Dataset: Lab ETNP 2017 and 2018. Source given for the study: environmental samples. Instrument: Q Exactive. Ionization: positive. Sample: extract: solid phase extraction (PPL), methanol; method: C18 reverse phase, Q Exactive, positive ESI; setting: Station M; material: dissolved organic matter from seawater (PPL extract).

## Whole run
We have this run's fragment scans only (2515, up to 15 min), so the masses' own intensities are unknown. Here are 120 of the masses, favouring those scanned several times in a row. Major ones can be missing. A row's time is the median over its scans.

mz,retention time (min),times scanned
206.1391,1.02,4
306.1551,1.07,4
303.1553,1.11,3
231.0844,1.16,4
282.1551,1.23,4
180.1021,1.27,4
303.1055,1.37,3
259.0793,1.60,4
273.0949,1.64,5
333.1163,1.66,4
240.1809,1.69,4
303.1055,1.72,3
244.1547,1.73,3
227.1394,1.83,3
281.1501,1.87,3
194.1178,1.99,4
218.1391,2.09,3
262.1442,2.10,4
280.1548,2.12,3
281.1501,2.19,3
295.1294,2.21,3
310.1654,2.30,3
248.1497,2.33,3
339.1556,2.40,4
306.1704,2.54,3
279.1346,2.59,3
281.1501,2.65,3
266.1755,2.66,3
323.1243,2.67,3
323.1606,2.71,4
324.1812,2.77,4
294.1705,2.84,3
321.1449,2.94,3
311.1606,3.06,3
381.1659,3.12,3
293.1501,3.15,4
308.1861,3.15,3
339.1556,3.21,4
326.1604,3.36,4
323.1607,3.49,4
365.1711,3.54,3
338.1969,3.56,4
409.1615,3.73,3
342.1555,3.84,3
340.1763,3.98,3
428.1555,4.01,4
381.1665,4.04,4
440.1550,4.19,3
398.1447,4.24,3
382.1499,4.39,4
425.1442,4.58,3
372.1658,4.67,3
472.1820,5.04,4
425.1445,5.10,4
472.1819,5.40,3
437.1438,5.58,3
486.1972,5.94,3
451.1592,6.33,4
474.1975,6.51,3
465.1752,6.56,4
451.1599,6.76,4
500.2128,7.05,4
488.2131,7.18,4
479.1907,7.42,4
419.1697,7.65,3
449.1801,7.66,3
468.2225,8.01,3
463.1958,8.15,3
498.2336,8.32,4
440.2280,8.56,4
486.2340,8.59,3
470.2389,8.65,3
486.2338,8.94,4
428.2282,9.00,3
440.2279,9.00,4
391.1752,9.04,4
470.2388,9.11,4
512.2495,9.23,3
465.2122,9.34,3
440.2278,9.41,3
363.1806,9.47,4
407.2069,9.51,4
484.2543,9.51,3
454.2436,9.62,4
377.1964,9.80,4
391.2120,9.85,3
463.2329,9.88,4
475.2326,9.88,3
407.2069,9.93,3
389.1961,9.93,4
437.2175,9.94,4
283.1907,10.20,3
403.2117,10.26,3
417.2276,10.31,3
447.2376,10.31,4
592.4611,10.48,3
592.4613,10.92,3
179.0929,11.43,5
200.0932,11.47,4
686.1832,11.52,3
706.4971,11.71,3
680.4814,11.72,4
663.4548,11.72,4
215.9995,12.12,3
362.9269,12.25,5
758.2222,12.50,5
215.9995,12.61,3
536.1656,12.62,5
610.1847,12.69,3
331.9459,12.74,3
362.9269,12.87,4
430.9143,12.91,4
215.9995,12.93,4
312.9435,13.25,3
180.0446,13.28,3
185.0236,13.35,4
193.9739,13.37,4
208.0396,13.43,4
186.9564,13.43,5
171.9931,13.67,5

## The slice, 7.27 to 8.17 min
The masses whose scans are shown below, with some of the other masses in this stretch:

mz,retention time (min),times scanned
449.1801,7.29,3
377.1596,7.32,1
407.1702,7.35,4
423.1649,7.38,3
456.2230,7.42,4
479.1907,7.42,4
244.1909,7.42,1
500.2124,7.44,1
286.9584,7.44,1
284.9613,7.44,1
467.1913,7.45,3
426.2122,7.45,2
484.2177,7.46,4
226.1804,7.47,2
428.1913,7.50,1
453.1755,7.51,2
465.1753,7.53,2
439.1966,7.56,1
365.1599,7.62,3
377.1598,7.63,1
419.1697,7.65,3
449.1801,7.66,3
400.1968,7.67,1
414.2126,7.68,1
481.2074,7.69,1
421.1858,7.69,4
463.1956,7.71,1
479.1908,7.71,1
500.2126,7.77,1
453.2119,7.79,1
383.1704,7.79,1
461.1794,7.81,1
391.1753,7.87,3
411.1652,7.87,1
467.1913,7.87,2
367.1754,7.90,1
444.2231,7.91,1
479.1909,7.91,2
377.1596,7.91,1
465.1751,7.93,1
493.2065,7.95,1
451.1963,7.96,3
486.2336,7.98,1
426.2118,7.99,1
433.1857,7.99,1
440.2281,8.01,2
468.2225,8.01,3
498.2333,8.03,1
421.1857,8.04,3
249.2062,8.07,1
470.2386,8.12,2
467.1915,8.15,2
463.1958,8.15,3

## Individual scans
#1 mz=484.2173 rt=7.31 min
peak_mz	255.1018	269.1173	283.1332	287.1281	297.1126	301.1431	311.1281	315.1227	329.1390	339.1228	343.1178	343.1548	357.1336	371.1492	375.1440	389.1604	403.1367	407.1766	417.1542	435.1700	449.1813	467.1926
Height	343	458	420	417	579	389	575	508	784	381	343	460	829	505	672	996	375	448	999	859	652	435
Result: Composition C23H34NO10+; not identified further. Confidence 1.00.
Annotated peaks: 467.1926 = C23H31O10+; 449.1813 = C23H29O9+; 417.1542 = C22H25O8+; 389.1604 = C21H25O7+; 375.1440 = C20H23O7+; 371.1492 = C21H23O6+; 357.1336 = C20H21O6+; 343.1548 = C20H23O5+; 339.1228 = C20H19O5+; 301.1431 = C18H21O4+; 287.1281 = C17H19O4+; 255.1018 = C16H15O3+

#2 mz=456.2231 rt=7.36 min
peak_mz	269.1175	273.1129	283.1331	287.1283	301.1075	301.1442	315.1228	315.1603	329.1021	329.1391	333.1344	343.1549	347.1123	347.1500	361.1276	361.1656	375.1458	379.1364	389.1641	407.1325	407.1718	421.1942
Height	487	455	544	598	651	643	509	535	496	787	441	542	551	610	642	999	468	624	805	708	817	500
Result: Likely formula C22H30O9 ([M+NH4]+, ion C22H34NO9+). Some main peaks are unassigned, so the spectrum may be mixed.

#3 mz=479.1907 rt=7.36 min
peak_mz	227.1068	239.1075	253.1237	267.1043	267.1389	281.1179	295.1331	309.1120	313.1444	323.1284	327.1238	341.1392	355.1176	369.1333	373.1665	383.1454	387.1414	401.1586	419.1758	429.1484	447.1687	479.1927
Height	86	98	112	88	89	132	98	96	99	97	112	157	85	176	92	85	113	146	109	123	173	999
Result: Likely formula C24H30O10 ([M+H]+, ion C24H31O10+). Confidence 0.71.
Annotated peaks: 479.1927 = C24H31O10+ precursor; 401.1586 = C22H25O7+; 373.1665 = C21H25O6+; 369.1333 = C21H21O6+; 341.1392 = C20H21O5+; 327.1238 = C19H19O5+; 313.1444 = C19H21O4+; 295.1331 = C19H19O3+; 281.1179 = C18H17O3+; 267.1389 = C18H19O2+; 253.1237 = C17H17O2+; 239.1075 = C16H15O2+; 227.1068 = C15H15O2+

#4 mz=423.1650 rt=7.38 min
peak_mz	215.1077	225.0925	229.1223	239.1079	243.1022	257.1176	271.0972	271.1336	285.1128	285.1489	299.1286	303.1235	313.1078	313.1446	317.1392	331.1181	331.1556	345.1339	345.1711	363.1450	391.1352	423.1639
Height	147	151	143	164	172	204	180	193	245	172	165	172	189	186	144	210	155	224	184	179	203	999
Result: Likely formula C21H26O9 ([M+H]+, ion C21H27O9+). Confidence 0.90.
Annotated peaks: 423.1639 = C21H27O9+ precursor; 363.1450 = C19H23O7+; 345.1711 = C20H25O5+; 345.1339 = C19H21O6+; 331.1556 = C19H23O5+; 331.1181 = C18H19O6+; 317.1392 = C18H21O5+; 313.1446 = C19H21O4+; 313.1078 = C18H17O5+; 303.1235 = C17H19O5+; 299.1286 = C18H19O4+; 285.1489 = C18H21O3+; 285.1128 = C17H17O4+; 271.1336 = C17H19O3+; 271.0972 = C16H15O4+; 257.1176 = C16H17O3+; 243.1022 = C15H15O3+; 239.1079 = C16H15O2+; 229.1223 = C15H17O2+; 215.1077 = C14H15O2+

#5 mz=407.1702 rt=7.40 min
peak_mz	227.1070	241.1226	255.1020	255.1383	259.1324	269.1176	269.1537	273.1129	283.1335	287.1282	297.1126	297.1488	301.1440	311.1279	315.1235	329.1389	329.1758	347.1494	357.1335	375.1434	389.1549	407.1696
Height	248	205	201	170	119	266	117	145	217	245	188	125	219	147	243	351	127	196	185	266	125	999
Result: [M+H]+ of C21H26O8; a weak lead is Ailantinol A, COC(=O)C(C)C1CC(=O)OC2CC3C(C)=CC(=O)C(O)C3(C)C3C(=O)OCC213 or something close to it. Confidence 0.50.
Annotated peaks: 407.1696 = C21H27O8+ precursor; 375.1434 = C20H23O7+; 357.1335 = C20H21O6+; 347.1494 = C19H23O6+; 329.1758 = C20H25O4+; 329.1389 = C19H21O5+; 315.1235 = C18H19O5+; 311.1279 = C19H19O4+; 301.1440 = C18H21O4+; 297.1488 = C19H21O3+; 297.1126 = C18H17O4+; 287.1282 = C17H19O4+; 283.1335 = C18H19O3+; 273.1129 = C16H17O4+; 269.1537 = C18H21O2+; 269.1176 = C17H17O3+; 259.1324 = C16H19O3+; 255.1383 = C17H19O2+; 255.1020 = C16H15O3+; 241.1226 = C16H17O2+; 227.1070 = C15H15O2+

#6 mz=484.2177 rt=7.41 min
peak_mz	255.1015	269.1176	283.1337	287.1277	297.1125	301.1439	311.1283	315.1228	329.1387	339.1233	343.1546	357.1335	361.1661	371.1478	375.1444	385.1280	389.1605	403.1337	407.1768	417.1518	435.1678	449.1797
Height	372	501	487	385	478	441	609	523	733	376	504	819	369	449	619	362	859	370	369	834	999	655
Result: Likely formula C23H30O10 ([M+NH4]+, ion C23H34NO10+).

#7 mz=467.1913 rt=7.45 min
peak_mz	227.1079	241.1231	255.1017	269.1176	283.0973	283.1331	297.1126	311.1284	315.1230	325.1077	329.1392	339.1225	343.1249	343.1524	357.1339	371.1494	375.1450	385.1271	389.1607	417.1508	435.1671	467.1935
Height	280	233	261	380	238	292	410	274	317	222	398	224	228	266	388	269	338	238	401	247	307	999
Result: Likely formula C23H30O10 ([M+H]+, ion C23H31O10+). Confidence 0.88.
Annotated peaks: 467.1935 = C23H31O10+ precursor; 435.1671 = C22H27O9+; 389.1607 = C21H25O7+; 375.1450 = C20H23O7+; 371.1494 = C21H23O6+; 357.1339 = C20H21O6+; 339.1225 = C20H19O5+; 329.1392 = C19H21O5+; 315.1230 = C18H19O5+; 283.1331 = C18H19O3+; 269.1176 = C17H17O3+; 255.1017 = C16H15O3+; 241.1231 = C16H17O2+; 227.1079 = C15H15O2+

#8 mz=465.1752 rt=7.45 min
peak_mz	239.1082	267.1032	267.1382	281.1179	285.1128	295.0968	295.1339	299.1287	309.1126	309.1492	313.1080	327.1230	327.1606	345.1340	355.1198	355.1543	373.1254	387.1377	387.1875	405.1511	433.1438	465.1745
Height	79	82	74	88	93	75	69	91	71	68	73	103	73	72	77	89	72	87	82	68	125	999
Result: Tentative composition C23H29O10+. This scan alone may not settle the call. Confidence 0.76.
Annotated peaks: 465.1745 = C23H29O10+ precursor; 355.1543 = C21H23O5+; 345.1340 = C19H21O6+; 327.1606 = C20H23O4+; 327.1230 = C19H19O5+; 313.1080 = C18H17O5+; 309.1492 = C20H21O3+; 299.1287 = C18H19O4+; 295.1339 = C19H19O3+; 285.1128 = C17H17O4+; 281.1179 = C18H17O3+; 267.1382 = C18H19O2+

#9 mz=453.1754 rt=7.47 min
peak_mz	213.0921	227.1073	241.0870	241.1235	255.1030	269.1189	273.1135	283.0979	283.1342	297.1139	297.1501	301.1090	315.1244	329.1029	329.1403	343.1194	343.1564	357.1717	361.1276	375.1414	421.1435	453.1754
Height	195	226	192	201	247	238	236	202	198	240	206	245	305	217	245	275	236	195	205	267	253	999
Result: Likely formula C22H28O10 ([M+H]+, ion C22H29O10+). Confidence 0.86.
Annotated peaks: 453.1754 = C22H29O10+ precursor; 361.1276 = C19H21O7+; 343.1194 = C19H19O6+; 315.1244 = C18H19O5+; 297.1501 = C19H21O3+; 283.1342 = C18H19O3+; 273.1135 = C16H17O4+; 255.1030 = C16H15O3+; 241.1235 = C16H17O2+; 241.0870 = C15H13O3+; 227.1073 = C15H15O2+; 213.0921 = C14H13O2+

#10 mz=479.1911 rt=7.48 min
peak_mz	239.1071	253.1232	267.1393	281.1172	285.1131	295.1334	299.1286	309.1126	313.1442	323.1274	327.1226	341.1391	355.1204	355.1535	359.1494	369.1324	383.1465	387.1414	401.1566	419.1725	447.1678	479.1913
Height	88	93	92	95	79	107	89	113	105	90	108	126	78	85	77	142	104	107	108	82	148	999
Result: Likely formula C24H30O10 ([M+H]+, ion C24H31O10+). Confidence 0.83.
Annotated peaks: 479.1913 = C24H31O10+ precursor; 369.1324 = C21H21O6+; 359.1494 = C20H23O6+; 355.1535 = C21H23O5+; 341.1391 = C20H21O5+; 327.1226 = C19H19O5+; 313.1442 = C19H21O4+; 299.1286 = C18H19O4+; 295.1334 = C19H19O3+; 285.1131 = C17H17O4+; 281.1172 = C18H17O3+; 267.1393 = C18H19O2+; 253.1232 = C17H17O2+; 239.1071 = C16H15O2+

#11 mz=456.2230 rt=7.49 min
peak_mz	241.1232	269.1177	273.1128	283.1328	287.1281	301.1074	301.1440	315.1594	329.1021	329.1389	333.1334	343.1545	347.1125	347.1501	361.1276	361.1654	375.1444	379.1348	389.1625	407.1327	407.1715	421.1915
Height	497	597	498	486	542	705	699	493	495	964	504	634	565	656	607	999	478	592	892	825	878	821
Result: Composition C22H34NO9+; not identified further.

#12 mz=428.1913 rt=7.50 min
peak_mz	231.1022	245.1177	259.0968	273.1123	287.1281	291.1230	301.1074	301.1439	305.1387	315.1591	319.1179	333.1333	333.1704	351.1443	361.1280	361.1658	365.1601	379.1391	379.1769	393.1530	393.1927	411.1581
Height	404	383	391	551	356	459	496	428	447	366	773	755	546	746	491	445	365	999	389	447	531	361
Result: Likely formula C20H26O9 ([M+NH4]+, ion C20H30NO9+). Confidence 0.96.
Annotated peaks: 379.1391 = C19H23O8+; 365.1601 = C19H25O7+; 361.1280 = C19H21O7+; 351.1443 = C18H23O7+; 333.1704 = C19H25O5+; 333.1333 = C18H21O6+; 319.1179 = C17H19O6+; 315.1591 = C19H23O4+; 305.1387 = C17H21O5+; 301.1439 = C18H21O4+; 301.1074 = C17H17O5+; 291.1230 = C16H19O5+; 287.1281 = C17H19O4+; 245.1177 = C15H17O3+; 231.1022 = C14H15O3+

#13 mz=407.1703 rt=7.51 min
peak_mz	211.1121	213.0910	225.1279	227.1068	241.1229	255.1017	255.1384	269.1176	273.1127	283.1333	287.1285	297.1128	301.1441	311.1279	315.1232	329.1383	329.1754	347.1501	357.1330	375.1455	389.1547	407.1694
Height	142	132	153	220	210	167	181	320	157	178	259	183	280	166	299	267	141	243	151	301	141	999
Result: [M+H]+ of C21H26O8; a weak lead is Ailantinol A, COC(=O)C(C)C1CC(=O)OC2CC3C(C)=CC(=O)C(O)C3(C)C3C(=O)OCC213 or something close to it. Confidence 0.50.
Annotated peaks: 407.1694 = C21H27O8+ precursor; 375.1455 = C20H23O7+; 357.1330 = C20H21O6+; 347.1501 = C19H23O6+; 329.1754 = C20H25O4+; 329.1383 = C19H21O5+; 315.1232 = C18H19O5+; 311.1279 = C19H19O4+; 301.1441 = C18H21O4+; 297.1128 = C18H17O4+; 287.1285 = C17H19O4+; 283.1333 = C18H19O3+; 273.1127 = C16H17O4+; 269.1176 = C17H17O3+; 255.1384 = C17H19O2+; 255.1017 = C16H15O3+; 241.1229 = C16H17O2+; 227.1068 = C15H15O2+; 225.1279 = C16H17O+; 213.0910 = C14H13O2+; 211.1121 = C15H15O+

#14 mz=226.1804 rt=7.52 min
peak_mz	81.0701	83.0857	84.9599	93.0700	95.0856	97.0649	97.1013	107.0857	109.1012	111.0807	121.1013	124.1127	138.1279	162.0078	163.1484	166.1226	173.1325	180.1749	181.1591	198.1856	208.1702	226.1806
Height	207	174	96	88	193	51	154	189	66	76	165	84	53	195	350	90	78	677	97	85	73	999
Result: Level 3: related to the [M+H-H2O]+ ion of Brassylic acid, O=C(O)CCCCCCCCCCCC(=O)O, with +HN -O (-0.9840 Da). That gives C13H24NO2+. The link is tentative.
Annotated peaks: 226.1806 = C13H24NO2+ precursor; 208.1702 = C13H22NO+; 181.1591 = C12H21O+; 180.1749 = C12H22N+; 173.1325 = C13H17+; 163.1484 = C12H19+; 138.1279 = C9H16N+; 124.1127 = C8H14N+; 121.1013 = C9H13+; 111.0807 = C7H11O+; 109.1012 = C8H13+; 107.0857 = C8H11+; 97.1013 = C7H13+; 97.0649 = C6H9O+; 95.0856 = C7H11+; 93.0700 = C7H9+; 83.0857 = C6H11+; 81.0701 = C6H9+

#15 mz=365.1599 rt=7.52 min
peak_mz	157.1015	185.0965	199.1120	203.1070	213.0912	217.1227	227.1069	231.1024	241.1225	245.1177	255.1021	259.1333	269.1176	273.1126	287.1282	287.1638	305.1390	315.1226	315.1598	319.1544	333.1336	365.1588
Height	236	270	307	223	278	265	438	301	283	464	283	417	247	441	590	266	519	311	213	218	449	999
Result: Composition C19H25O7+; not identified further. Confidence 1.00.
Annotated peaks: 365.1588 = C19H25O7+ precursor; 333.1336 = C18H21O6+; 319.1544 = C18H23O5+; 315.1226 = C18H19O5+; 305.1390 = C17H21O5+; 287.1638 = C18H23O3+; 287.1282 = C17H19O4+; 273.1126 = C16H17O4+; 269.1176 = C17H17O3+; 259.1333 = C16H19O3+; 255.1021 = C16H15O3+; 245.1177 = C15H17O3+; 241.1225 = C16H17O2+; 231.1024 = C14H15O3+; 227.1069 = C15H15O2+; 217.1227 = C14H17O2+; 213.0912 = C14H13O2+; 203.1070 = C13H15O2+; 199.1120 = C14H15O+; 185.0965 = C13H13O+; 157.1015 = C12H13+

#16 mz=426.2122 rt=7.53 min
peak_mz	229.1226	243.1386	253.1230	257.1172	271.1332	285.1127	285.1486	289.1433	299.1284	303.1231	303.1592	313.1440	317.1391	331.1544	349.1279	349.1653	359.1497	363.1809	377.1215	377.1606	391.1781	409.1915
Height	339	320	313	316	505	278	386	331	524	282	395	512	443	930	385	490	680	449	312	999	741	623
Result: Likely formula C21H28O8 ([M+NH4]+, ion C21H32NO8+). Confidence 0.97.
Annotated peaks: 377.1606 = C20H25O7+; 363.1809 = C20H27O6+; 359.1497 = C20H23O6+; 349.1653 = C19H25O6+; 349.1279 = C18H21O7+; 331.1544 = C19H23O5+; 317.1391 = C18H21O5+; 313.1440 = C19H21O4+; 303.1592 = C18H23O4+; 299.1284 = C18H19O4+; 289.1433 = C17H21O4+; 285.1486 = C18H21O3+; 243.1386 = C16H19O2+; 229.1226 = C15H17O2+

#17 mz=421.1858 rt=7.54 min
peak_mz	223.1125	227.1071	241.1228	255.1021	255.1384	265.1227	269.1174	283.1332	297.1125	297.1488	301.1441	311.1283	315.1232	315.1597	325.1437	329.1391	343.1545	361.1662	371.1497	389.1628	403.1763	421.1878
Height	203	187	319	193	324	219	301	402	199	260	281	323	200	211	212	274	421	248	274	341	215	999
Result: Likely formula C22H28O8 ([M+H]+, ion C22H29O8+). Confidence 0.91.
Annotated peaks: 421.1878 = C22H29O8+ precursor; 403.1763 = C22H27O7+; 371.1497 = C21H23O6+; 361.1662 = C20H25O6+; 343.1545 = C20H23O5+; 329.1391 = C19H21O5+; 325.1437 = C20H21O4+; 315.1597 = C19H23O4+; 315.1232 = C18H19O5+; 311.1283 = C19H19O4+; 301.1441 = C18H21O4+; 297.1488 = C19H21O3+; 283.1332 = C18H19O3+; 269.1174 = C17H17O3+; 255.1384 = C17H19O2+; 255.1021 = C16H15O3+; 241.1228 = C16H17O2+; 227.1071 = C15H15O2+; 223.1125 = C16H15O+

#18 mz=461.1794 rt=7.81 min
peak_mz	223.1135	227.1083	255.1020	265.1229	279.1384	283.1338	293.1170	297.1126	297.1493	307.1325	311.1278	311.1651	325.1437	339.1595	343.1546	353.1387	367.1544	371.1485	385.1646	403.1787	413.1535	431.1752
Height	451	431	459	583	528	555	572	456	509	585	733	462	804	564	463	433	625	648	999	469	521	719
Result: Tentative composition C22H30NaO9+. Another ion of the same compound would help confirm this. Confidence 0.69.
Annotated peaks: 385.1646 = C22H25O6+; 367.1544 = C22H23O5+; 353.1387 = C21H21O5+; 343.1546 = C20H23O5+; 339.1595 = C21H23O4+; 325.1437 = C20H21O4+; 311.1651 = C20H23O3+; 311.1278 = C19H19O4+; 307.1325 = C20H19O3+; 297.1493 = C19H21O3+; 293.1170 = C19H17O3+; 283.1338 = C18H19O3+; 279.1384 = C19H19O2+; 255.1020 = C16H15O3+

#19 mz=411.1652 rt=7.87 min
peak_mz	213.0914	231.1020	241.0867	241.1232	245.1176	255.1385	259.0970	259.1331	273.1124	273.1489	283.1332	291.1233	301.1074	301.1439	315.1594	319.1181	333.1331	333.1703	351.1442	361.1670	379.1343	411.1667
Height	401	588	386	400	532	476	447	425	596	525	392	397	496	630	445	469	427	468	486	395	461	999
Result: Tentative composition C20H27O9+. Confidence 0.83.
Annotated peaks: 411.1667 = C20H27O9+ precursor; 351.1442 = C18H23O7+; 333.1703 = C19H25O5+; 333.1331 = C18H21O6+; 319.1181 = C17H19O6+; 315.1594 = C19H23O4+; 301.1439 = C18H21O4+; 301.1074 = C17H17O5+; 291.1233 = C16H19O5+; 283.1332 = C18H19O3+; 273.1489 = C17H21O3+; 273.1124 = C16H17O4+; 259.1331 = C16H19O3+; 259.0970 = C15H15O4+; 255.1385 = C17H19O2+; 245.1176 = C15H17O3+; 241.1232 = C16H17O2+; 231.1020 = C14H15O3+; 213.0914 = C14H13O2+

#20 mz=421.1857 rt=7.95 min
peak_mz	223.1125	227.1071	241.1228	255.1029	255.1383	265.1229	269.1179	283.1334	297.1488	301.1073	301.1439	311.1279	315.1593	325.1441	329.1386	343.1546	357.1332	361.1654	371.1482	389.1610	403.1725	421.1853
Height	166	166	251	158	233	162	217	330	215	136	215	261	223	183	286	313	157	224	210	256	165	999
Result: Composition C22H29O8+; not identified further. Confidence 1.00.
Annotated peaks: 421.1853 = C22H29O8+ precursor; 389.1610 = C21H25O7+; 371.1482 = C21H23O6+; 361.1654 = C20H25O6+; 357.1332 = C20H21O6+; 343.1546 = C20H23O5+; 329.1386 = C19H21O5+; 325.1441 = C20H21O4+; 315.1593 = C19H23O4+; 311.1279 = C19H19O4+; 301.1439 = C18H21O4+; 301.1073 = C17H17O5+; 297.1488 = C19H21O3+; 283.1334 = C18H19O3+; 269.1179 = C17H17O3+; 255.1383 = C17H19O2+; 255.1029 = C16H15O3+; 241.1228 = C16H17O2+; 227.1071 = C15H15O2+; 223.1125 = C16H15O+

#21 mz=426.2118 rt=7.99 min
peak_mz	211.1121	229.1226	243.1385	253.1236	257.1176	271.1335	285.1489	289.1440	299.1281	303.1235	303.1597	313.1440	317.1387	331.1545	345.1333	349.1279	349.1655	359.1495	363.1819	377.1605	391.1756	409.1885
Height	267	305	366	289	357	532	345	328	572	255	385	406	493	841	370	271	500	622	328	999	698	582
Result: Likely formula C21H28O8 ([M+NH4]+, ion C21H32NO8+). Confidence 0.96.
Annotated peaks: 391.1756 = C21H27O7+; 377.1605 = C20H25O7+; 363.1819 = C20H27O6+; 359.1495 = C20H23O6+; 349.1655 = C19H25O6+; 349.1279 = C18H21O7+; 345.1333 = C19H21O6+; 331.1545 = C19H23O5+; 317.1387 = C18H21O5+; 313.1440 = C19H21O4+; 303.1597 = C18H23O4+; 299.1281 = C18H19O4+; 289.1440 = C17H21O4+; 285.1489 = C18H21O3+; 243.1385 = C16H19O2+; 229.1226 = C15H17O2+; 211.1121 = C15H15O+

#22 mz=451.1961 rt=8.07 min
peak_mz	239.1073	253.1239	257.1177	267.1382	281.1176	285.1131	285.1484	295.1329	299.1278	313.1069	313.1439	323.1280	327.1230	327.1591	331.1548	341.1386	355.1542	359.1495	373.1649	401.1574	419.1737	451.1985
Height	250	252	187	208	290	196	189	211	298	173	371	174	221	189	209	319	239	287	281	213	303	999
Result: Composition C23H31O9+; not identified further. Confidence 0.94.
Annotated peaks: 451.1985 = C23H31O9+ precursor; 373.1649 = C21H25O6+; 359.1495 = C20H23O6+; 355.1542 = C21H23O5+; 341.1386 = C20H21O5+; 331.1548 = C19H23O5+; 327.1591 = C20H23O4+; 323.1280 = C20H19O4+; 313.1439 = C19H21O4+; 299.1278 = C18H19O4+; 285.1484 = C18H21O3+; 285.1131 = C17H17O4+; 267.1382 = C18H19O2+; 257.1177 = C16H17O3+; 239.1073 = C16H15O2+

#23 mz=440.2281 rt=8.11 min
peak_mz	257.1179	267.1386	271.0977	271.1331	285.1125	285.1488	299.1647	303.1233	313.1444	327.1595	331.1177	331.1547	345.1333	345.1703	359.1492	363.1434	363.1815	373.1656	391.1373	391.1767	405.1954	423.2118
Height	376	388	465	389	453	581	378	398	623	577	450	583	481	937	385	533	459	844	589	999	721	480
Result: Likely formula C22H30O8 ([M+NH4]+, ion C22H34NO8+). Confidence 0.99.
Annotated peaks: 391.1767 = C21H27O7+; 373.1656 = C21H25O6+; 363.1815 = C20H27O6+; 363.1434 = C19H23O7+; 359.1492 = C20H23O6+; 345.1703 = C20H25O5+; 345.1333 = C19H21O6+; 331.1547 = C19H23O5+; 327.1595 = C20H23O4+; 313.1444 = C19H21O4+; 299.1647 = C19H23O3+

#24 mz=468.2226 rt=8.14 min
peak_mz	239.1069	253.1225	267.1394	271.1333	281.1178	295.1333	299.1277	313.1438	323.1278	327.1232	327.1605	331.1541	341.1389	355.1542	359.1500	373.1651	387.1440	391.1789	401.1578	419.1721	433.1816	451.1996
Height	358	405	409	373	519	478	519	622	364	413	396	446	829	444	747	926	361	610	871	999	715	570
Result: Likely formula C23H30O9 ([M+NH4]+, ion C23H34NO9+). Confidence 0.96.
Annotated peaks: 419.1721 = C22H27O8+; 387.1440 = C21H23O7+; 373.1651 = C21H25O6+; 359.1500 = C20H23O6+; 355.1542 = C21H23O5+; 341.1389 = C20H21O5+; 331.1541 = C19H23O5+; 327.1605 = C20H23O4+; 323.1278 = C20H19O4+; 271.1333 = C17H19O3+; 253.1225 = C17H17O2+; 239.1069 = C16H15O2+

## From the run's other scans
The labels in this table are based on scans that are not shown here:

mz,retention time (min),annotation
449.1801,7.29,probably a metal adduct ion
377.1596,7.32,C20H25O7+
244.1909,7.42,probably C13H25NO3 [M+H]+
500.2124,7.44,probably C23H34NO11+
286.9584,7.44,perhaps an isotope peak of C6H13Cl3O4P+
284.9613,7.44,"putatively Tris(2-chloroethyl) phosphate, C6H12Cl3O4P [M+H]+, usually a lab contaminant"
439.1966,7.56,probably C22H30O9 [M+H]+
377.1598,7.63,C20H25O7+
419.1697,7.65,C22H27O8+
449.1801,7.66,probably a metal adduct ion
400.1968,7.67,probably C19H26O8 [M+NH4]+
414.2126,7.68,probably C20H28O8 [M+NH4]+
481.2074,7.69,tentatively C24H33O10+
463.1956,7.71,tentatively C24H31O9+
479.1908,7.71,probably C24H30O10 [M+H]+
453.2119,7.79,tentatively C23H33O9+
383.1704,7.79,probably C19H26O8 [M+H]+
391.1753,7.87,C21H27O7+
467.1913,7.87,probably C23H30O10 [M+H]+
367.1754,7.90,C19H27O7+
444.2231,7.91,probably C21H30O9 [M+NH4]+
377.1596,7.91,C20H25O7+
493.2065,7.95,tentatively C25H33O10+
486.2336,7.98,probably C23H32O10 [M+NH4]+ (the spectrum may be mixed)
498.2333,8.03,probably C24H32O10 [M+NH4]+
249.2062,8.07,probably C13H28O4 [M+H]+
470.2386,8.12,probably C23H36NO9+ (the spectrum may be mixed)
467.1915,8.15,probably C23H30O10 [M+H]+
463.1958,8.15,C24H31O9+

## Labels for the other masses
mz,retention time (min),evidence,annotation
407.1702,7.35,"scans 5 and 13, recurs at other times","tentatively Ailantinol A or an isomer, C21H26O8 [M+H]+ (perhaps background, or a peak's tail)"
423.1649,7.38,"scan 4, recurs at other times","probably C21H26O9 [M+H]+ (perhaps background, or a peak's tail)"
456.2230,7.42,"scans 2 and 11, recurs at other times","probably C22H30O9 [M+NH4]+ (the spectrum may be mixed) (perhaps background, or a peak's tail)"
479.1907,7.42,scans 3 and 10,probably C24H30O10 [M+H]+
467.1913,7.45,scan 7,probably C23H30O10 [M+H]+
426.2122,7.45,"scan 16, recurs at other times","probably C21H28O8 [M+NH4]+ (perhaps background, or a peak's tail)"
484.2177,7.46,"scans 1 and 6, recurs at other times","probably C23H30O10 [M+NH4]+ (perhaps background, or a peak's tail)"
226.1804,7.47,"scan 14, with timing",probably [M+H-H2O]+ of the molecule that gives 244.1909 (C13H25NO3)
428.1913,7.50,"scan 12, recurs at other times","probably C20H26O9 [M+NH4]+ (perhaps background, or a peak's tail)"
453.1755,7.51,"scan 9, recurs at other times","probably C22H28O10 [M+H]+ (perhaps background, or a peak's tail)"
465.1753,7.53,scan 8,tentatively C23H29O10+
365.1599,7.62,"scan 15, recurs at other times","C19H25O7+ (perhaps background, or a peak's tail)"
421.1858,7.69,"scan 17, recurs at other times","probably C22H28O8 [M+H]+ (perhaps background, or a peak's tail)"
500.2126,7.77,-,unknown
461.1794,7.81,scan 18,tentatively C22H30NaO9+
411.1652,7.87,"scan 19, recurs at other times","tentatively C20H27O9+ (perhaps background, or a peak's tail)"
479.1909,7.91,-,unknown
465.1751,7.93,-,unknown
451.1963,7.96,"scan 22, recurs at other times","C23H31O9+ (perhaps background, or a peak's tail)"
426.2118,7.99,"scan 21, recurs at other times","probably C21H28O8 [M+NH4]+ (perhaps background, or a peak's tail)"
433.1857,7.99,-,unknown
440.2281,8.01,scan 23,probably C22H30O8 [M+NH4]+
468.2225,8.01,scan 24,probably C23H30O9 [M+NH4]+
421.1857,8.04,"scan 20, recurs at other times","C22H29O8+ (perhaps background, or a peak's tail)"

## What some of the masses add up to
- At 7.42 min, 2 masses probably come from one molecule, C13H25NO3: 244.1909 [M+H]+ and 226.1804 [M+H-H2O]+.